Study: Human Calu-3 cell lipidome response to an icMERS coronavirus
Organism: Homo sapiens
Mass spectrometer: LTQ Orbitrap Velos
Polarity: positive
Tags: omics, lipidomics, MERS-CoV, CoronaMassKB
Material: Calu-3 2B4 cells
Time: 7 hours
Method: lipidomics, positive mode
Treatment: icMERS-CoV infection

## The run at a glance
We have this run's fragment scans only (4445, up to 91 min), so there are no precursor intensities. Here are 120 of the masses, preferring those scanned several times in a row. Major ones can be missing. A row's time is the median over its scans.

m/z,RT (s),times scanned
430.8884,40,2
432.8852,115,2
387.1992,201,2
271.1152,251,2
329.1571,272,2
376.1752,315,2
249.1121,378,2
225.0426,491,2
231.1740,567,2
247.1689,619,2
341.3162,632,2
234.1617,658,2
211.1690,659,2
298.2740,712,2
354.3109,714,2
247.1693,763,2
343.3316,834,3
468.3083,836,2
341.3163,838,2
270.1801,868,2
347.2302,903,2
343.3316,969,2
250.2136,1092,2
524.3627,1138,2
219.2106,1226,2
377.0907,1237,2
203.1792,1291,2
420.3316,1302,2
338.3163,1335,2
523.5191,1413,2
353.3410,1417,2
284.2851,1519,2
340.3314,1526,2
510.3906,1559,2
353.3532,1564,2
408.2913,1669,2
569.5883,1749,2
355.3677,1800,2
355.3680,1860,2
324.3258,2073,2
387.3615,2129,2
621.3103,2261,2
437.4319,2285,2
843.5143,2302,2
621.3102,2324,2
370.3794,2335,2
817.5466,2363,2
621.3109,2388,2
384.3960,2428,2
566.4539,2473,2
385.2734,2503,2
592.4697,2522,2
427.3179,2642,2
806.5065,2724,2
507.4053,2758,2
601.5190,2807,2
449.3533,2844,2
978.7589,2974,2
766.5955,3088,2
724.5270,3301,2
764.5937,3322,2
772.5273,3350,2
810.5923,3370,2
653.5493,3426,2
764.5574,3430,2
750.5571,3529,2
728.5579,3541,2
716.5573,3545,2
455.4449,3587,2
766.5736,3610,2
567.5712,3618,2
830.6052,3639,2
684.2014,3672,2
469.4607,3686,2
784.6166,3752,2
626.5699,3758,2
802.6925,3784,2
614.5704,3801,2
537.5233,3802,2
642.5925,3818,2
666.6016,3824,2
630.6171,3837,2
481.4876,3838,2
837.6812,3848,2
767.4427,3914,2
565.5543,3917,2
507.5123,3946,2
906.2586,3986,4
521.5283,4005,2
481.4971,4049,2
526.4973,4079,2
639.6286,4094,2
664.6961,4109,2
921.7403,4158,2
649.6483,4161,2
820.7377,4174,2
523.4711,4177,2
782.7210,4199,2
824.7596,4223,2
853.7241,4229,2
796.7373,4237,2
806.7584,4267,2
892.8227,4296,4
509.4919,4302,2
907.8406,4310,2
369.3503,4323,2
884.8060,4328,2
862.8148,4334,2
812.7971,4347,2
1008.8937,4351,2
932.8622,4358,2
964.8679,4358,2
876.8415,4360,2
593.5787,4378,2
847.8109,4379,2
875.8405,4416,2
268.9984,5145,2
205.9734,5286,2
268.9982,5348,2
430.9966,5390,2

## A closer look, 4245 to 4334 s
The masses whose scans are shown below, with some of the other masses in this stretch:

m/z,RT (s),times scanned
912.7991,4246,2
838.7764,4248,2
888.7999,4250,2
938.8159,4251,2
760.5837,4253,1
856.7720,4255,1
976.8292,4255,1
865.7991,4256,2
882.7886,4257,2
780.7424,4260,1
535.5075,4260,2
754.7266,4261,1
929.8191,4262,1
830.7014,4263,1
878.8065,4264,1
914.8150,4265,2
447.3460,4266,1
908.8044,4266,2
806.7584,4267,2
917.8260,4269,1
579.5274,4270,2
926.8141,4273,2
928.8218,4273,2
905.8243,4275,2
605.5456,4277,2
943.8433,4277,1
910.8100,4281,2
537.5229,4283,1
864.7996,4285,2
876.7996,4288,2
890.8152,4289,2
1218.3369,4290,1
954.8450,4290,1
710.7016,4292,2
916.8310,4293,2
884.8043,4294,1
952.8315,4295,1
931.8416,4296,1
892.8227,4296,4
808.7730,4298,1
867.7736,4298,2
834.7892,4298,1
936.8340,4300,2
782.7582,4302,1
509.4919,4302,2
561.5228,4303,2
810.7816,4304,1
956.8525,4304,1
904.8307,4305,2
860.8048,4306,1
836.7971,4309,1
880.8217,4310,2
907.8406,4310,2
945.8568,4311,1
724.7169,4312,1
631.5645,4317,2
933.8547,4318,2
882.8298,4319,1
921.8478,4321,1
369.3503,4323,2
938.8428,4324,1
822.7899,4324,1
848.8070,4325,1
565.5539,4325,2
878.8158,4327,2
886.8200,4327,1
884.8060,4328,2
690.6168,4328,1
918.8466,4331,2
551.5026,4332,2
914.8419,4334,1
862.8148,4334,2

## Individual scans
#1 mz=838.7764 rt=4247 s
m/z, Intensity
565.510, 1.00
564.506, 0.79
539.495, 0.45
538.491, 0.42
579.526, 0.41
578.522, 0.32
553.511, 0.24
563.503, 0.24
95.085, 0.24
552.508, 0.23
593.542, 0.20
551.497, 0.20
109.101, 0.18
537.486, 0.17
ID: Best ion formula, uncertain: C52H102NO6+. The selected precursor is its M+2 isotope peak.

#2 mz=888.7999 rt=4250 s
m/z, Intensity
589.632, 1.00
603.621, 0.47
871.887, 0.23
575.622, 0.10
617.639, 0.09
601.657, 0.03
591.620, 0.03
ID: Ion formula C56H106NO6+; adduct and structure open. A better scan would help confirm this.

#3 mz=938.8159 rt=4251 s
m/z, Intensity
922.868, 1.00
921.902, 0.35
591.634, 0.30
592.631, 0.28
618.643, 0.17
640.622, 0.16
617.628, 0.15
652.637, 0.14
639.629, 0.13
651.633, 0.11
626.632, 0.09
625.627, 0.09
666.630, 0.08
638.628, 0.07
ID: Ion formula C60H108NO6+; adduct and structure open. A better scan would help confirm this.

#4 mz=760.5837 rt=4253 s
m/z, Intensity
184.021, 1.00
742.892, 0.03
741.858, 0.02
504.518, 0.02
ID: Ion formula C42H83NO8P+; adduct and structure open.

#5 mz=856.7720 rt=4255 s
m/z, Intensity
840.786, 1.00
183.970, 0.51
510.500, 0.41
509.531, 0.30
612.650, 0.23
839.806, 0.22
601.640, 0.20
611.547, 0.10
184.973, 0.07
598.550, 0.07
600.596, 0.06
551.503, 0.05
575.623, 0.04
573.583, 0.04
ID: Best ion formula, uncertain: C55H102NO5+. A better scan would help confirm this.

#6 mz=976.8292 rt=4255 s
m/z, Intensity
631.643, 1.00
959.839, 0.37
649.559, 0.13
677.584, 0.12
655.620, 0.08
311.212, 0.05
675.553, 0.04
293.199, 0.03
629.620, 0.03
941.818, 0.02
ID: Ion formula C63H110NO6+; adduct and structure open.

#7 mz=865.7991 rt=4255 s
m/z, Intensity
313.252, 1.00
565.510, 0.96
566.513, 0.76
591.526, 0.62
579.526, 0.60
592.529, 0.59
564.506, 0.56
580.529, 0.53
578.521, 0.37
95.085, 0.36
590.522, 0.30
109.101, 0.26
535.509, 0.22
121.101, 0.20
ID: Best ion formula, uncertain: C53H105N2O6+. This ion alone may not settle the call. Confidence 0.67.
Peak assignments: 592.529 = C37H70NO4+ | 580.529 = C36H70NO4+ | 566.513 = C35H68NO4+ | 535.509 = C35H67O3+ | 313.252 = C22H33O+ | 121.101 = C9H13+ | 109.101 = C8H13+ | 95.085 = C7H11+

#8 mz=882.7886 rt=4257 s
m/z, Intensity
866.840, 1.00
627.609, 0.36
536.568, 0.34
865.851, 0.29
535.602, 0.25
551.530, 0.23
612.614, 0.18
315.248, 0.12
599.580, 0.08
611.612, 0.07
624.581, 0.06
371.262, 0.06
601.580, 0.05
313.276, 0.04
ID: Best ion formula, uncertain: C57H104NO5+. A better scan would help confirm this. Much of the strong signal is not assigned to this ion.

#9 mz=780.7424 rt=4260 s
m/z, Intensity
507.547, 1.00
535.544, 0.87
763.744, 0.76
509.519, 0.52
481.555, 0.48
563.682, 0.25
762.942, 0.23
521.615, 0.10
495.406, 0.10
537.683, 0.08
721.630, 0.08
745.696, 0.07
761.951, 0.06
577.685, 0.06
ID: Ion formula C49H98NO5+; adduct and structure open.

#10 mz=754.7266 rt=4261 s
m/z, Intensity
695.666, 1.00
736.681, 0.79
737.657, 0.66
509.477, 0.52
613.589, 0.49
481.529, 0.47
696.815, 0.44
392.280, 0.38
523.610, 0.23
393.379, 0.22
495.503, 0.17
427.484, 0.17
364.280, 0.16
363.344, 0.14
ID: Best ion formula, uncertain: C47H96NO5+. A better scan would help confirm this.

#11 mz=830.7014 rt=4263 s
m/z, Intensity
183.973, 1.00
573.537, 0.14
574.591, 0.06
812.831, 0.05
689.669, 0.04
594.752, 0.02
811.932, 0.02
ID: Best ion formula, uncertain: C48H97NO7P+. A better scan would help confirm this. Much of the strong signal is not assigned to this ion.

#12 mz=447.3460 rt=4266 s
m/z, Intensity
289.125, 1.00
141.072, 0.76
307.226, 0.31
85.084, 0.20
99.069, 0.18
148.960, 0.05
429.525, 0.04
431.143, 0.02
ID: Best ion formula, uncertain: C28H47O4+. Much of the strong signal is not assigned to this ion.

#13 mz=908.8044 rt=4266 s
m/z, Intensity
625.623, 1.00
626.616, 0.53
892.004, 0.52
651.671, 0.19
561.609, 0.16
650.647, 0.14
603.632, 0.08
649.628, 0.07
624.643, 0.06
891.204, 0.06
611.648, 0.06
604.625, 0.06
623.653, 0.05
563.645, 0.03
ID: Best ion formula, uncertain: C59H106NO5+. This ion alone may not settle the call.

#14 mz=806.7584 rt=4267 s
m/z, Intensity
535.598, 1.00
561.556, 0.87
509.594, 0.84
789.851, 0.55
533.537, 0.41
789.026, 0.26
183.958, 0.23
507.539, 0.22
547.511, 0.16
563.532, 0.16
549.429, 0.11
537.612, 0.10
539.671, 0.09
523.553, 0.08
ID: Best ion formula, uncertain: C51H100NO5+.

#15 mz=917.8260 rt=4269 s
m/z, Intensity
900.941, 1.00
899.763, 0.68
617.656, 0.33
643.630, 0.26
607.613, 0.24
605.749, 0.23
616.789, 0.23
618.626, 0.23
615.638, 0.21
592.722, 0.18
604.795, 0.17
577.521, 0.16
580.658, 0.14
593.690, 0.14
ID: Best ion formula, uncertain: C57H109N2O6+. A better scan would help confirm this.

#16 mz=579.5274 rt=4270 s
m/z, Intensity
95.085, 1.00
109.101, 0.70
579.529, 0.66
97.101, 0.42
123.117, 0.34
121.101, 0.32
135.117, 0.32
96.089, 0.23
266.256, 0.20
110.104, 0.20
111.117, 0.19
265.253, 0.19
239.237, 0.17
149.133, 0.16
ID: Tentative formulas, best first: C36H71N2OS+ 0.83. If right, neutral C36H70N2OS, [M+H]+. Under C36H71N2OS+: fragment formulas: 265.253 C18H33O+, 239.237 C16H31O+, 149.133 C11H17+, 135.117 C10H15+, 123.117 C9H15+, 121.101 C9H13+, 111.117 C8H15+, 109.101 C8H13+, 97.101 C7H13+, 95.085 C7H11+.

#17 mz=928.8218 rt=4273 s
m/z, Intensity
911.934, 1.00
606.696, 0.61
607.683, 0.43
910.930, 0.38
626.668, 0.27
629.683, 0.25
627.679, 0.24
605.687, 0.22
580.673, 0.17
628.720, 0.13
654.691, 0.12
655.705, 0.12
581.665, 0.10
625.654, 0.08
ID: Best ion formula, uncertain: C59H108NO6+. The selected precursor is its M+2 isotope peak.

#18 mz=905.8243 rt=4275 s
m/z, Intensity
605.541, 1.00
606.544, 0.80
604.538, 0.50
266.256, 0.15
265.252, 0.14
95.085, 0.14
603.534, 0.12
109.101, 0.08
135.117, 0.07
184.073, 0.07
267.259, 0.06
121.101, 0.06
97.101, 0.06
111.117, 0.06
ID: Best ion formula, uncertain: C56H109N2O6+. This ion alone may not settle the call. Confidence 0.61.
Peak assignments: 606.544 = C38H72NO4+ | 603.534 = C39H71O4+ | 265.252 = C18H33O+ | 135.117 = C10H15+ | 121.101 = C9H13+ | 111.117 = C8H15+ | 109.101 = C8H13+ | 97.101 = C7H13+ | 95.085 = C7H11+

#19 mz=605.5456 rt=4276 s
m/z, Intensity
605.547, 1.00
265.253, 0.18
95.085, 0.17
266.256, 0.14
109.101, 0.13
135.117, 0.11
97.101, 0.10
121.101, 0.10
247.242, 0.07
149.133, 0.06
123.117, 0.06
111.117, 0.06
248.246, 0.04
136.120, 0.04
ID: By mass alone: 149.133 C11H17+, 135.117 C10H15+, 123.117 C9H15+, 121.101 C9H13+, 111.117 C8H15+, 109.101 C8H13+, 97.101 C7H13+, 95.085 C7H11+.

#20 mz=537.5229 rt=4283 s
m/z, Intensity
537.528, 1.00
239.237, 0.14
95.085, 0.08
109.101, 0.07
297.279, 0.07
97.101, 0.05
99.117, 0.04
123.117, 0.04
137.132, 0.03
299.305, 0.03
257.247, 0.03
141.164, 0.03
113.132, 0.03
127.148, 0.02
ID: Formula C35H68O3 ([M+H]+), rings plus double bonds: 2. No structure assigned.
Peak assignments: 537.528 = C35H69O3+ (precursor) | 297.279 = C19H37O2+ | 257.247 = C16H33O2+ | 239.237 = C16H31O+ | 141.164 = C10H21+ | 137.132 = C10H17+ | 127.148 = C9H19+ | 123.117 = C9H15+ | 113.132 = C8H17+ | 109.101 = C8H13+ | 99.117 = C7H15+ | 97.101 = C7H13+ | 95.085 = C7H11+

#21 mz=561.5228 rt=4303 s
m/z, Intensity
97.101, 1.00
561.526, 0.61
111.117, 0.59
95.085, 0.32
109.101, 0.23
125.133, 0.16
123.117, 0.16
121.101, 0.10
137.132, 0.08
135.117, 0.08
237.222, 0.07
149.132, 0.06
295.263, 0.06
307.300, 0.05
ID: Tentative formulas, best first: C37H69O3+ 0.89. Under C37H69O3+: assigned product ions: 307.300 C21H39O+, 295.263 C19H35O2+, 237.222 C16H29O+, 149.132 C11H17+, 137.132 C10H17+, 135.117 C10H15+, 125.133 C9H17+, 123.117 C9H15+, 121.101 C9H13+, 111.117 C8H15+, 109.101 C8H13+, 97.101 C7H13+, 95.085 C7H11+.

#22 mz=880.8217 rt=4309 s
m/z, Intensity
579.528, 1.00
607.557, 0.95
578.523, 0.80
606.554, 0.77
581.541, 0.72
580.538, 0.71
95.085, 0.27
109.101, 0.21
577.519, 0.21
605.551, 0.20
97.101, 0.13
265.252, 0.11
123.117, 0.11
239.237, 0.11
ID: Best ion formula, uncertain: C55H108NO6+. The selected precursor is its M+2 isotope peak.

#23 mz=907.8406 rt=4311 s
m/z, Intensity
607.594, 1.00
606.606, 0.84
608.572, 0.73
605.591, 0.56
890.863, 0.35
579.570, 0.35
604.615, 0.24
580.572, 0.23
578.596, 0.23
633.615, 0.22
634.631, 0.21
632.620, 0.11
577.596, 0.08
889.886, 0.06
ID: Best ion formula, uncertain: C56H111N2O6+. This ion alone may not settle the call.

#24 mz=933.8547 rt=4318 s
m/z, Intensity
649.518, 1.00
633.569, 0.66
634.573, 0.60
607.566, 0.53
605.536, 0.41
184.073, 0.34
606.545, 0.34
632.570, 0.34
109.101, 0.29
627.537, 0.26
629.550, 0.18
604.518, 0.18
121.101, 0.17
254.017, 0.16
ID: By mass alone: 121.101 C9H13+, 109.101 C8H13+.

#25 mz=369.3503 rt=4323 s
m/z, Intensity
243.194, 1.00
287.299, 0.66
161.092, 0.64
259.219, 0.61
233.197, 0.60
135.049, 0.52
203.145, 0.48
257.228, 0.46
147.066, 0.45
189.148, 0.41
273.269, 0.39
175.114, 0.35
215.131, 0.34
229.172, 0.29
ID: Ion formula C27H45+; adduct and structure open. A better scan would help confirm this. Much of the strong signal is not assigned to this ion.

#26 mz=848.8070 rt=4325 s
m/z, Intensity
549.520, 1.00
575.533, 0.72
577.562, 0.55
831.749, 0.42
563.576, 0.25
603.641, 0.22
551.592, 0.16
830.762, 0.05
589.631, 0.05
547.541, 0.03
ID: Best ion formula, uncertain: C54H106NO5+. A better scan would help confirm this.

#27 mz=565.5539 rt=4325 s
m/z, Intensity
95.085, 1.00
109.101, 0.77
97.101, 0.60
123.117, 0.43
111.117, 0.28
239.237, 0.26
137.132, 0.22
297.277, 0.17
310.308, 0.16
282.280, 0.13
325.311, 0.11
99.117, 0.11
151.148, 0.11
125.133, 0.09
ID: Tentative formulas, best first: C37H73O3+ 0.81. If right, neutral C37H72O3, [M+H]+. Under C37H73O3+: fragments: 325.311 C21H41O2+, 297.277 C19H37O2+, 239.237 C16H31O+, 151.148 C11H19+, 137.132 C10H17+, 125.133 C9H17+, 123.117 C9H15+, 111.117 C8H15+, 109.101 C8H13+, 99.117 C7H15+, 97.101 C7H13+, 95.085 C7H11+.

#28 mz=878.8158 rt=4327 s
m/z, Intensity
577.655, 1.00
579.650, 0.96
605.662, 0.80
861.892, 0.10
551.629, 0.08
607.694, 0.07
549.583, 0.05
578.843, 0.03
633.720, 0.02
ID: Best ion formula, uncertain: C55H108NO6+. Confidence 0.86.
Peak assignments: 605.662 = C42H85O+

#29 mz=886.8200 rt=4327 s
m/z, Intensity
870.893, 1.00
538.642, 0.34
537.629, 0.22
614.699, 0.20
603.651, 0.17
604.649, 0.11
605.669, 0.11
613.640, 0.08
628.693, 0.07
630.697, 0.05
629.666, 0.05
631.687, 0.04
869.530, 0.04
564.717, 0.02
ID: Best ion formula, uncertain: C57H108NO5+. A better scan would help confirm this.

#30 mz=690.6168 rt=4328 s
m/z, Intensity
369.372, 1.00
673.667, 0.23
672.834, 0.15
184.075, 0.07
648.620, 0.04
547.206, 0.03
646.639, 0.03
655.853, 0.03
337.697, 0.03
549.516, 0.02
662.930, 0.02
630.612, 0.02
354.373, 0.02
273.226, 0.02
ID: A weak lead: CE 20:4, C47H76O2, [M+NH4]+. Confidence 0.58.
Peak assignments: 369.372 = C24H49O2+ | 184.075 = C12H10NO+

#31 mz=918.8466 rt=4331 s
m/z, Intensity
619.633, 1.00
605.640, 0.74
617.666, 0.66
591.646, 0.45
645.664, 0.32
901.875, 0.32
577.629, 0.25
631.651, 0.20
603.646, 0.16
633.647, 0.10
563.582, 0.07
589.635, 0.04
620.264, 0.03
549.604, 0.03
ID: Best ion formula, uncertain: C58H112NO6+.

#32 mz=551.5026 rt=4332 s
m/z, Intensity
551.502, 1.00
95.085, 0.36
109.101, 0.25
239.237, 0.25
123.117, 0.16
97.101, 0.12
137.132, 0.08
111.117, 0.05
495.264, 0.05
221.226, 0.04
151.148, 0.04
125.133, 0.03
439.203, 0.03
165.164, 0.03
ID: Ion formula C35H67O4+; adduct and structure open. Confidence 1.00. Likely class: Glycerolipids.
Peak assignments: 551.502 = C35H67O4+ (precursor) | 239.237 = C16H31O+ | 221.226 = C16H29+ | 165.164 = C12H21+ | 151.148 = C11H19+ | 137.132 = C10H17+ | 125.133 = C9H17+ | 123.117 = C9H15+ | 111.117 = C8H15+ | 109.101 = C8H13+ | 97.101 = C7H13+ | 95.085 = C7H11+

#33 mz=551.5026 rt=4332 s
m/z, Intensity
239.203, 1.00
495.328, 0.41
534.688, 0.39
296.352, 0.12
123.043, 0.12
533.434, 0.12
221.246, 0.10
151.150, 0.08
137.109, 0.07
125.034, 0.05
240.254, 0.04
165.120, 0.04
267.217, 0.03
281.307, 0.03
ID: Best ion formula, uncertain: C35H67O4+. A better scan would help confirm this.

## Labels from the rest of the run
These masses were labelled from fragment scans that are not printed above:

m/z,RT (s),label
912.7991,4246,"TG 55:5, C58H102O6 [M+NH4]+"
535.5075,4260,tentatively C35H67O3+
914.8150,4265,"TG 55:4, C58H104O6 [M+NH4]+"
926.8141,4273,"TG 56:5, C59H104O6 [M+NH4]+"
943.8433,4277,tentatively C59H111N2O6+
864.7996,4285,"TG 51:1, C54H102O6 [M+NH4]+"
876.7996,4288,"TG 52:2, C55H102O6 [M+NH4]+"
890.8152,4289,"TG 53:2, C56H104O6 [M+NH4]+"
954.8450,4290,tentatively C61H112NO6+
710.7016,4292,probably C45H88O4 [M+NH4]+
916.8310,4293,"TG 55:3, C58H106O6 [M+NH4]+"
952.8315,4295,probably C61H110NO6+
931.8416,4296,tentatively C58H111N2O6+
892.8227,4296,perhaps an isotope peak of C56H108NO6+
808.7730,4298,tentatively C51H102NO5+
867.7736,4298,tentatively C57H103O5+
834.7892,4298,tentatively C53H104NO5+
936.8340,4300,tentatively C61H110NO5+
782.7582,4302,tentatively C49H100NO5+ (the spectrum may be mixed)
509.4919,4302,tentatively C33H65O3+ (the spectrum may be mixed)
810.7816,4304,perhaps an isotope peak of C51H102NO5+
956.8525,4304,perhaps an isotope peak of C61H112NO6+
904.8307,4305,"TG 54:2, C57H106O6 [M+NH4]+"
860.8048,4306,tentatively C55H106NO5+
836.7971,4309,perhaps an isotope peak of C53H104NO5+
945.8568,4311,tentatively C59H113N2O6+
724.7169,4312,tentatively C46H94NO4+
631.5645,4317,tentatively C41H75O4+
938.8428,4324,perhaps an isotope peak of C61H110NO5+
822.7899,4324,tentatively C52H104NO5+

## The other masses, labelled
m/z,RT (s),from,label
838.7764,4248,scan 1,perhaps an isotope peak of C52H102NO6+
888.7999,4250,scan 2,probably C56H106NO6+
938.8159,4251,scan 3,probably C60H108NO6+
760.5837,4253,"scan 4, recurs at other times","probably C42H83NO8P+ (perhaps background, or a peak's tail)"
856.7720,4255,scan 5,tentatively C55H102NO5+
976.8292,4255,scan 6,probably C63H110NO6+
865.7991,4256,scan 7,tentatively C53H105N2O6+
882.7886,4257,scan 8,tentatively C57H104NO5+ (the spectrum may be mixed)
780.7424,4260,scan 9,probably C49H98NO5+
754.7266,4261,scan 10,tentatively C47H96NO5+
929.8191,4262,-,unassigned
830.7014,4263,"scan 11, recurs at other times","tentatively C48H97NO7P+ (the spectrum may be mixed) (perhaps background, or a peak's tail)"
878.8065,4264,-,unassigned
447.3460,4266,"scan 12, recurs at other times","tentatively C28H47O4+ (the spectrum may be mixed) (perhaps background, or a peak's tail)"
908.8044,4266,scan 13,tentatively C59H106NO5+
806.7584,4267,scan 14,tentatively C51H100NO5+
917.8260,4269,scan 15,tentatively C57H109N2O6+
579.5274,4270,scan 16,unassigned
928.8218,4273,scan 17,perhaps an isotope peak of C59H108NO6+
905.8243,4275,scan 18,tentatively C56H109N2O6+
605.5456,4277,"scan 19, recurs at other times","unassigned (perhaps background, or a peak's tail)"
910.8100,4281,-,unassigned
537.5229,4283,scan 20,probably C35H68O3 [M+H]+
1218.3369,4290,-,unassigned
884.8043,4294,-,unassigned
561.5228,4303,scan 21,unassigned
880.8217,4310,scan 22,perhaps an isotope peak of C55H108NO6+
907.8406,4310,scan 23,tentatively C56H111N2O6+
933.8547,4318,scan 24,unassigned
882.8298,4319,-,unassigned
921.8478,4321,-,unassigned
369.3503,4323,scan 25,probably C27H45+ (the spectrum may be mixed)
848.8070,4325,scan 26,tentatively C54H106NO5+
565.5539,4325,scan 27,unassigned
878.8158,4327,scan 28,tentatively C55H108NO6+
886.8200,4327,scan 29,tentatively C57H108NO5+
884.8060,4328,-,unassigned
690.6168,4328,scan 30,"tentatively CE 20:4, C47H76O2 [M+NH4]+"
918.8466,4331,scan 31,tentatively C58H112NO6+
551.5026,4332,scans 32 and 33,C35H67O4+
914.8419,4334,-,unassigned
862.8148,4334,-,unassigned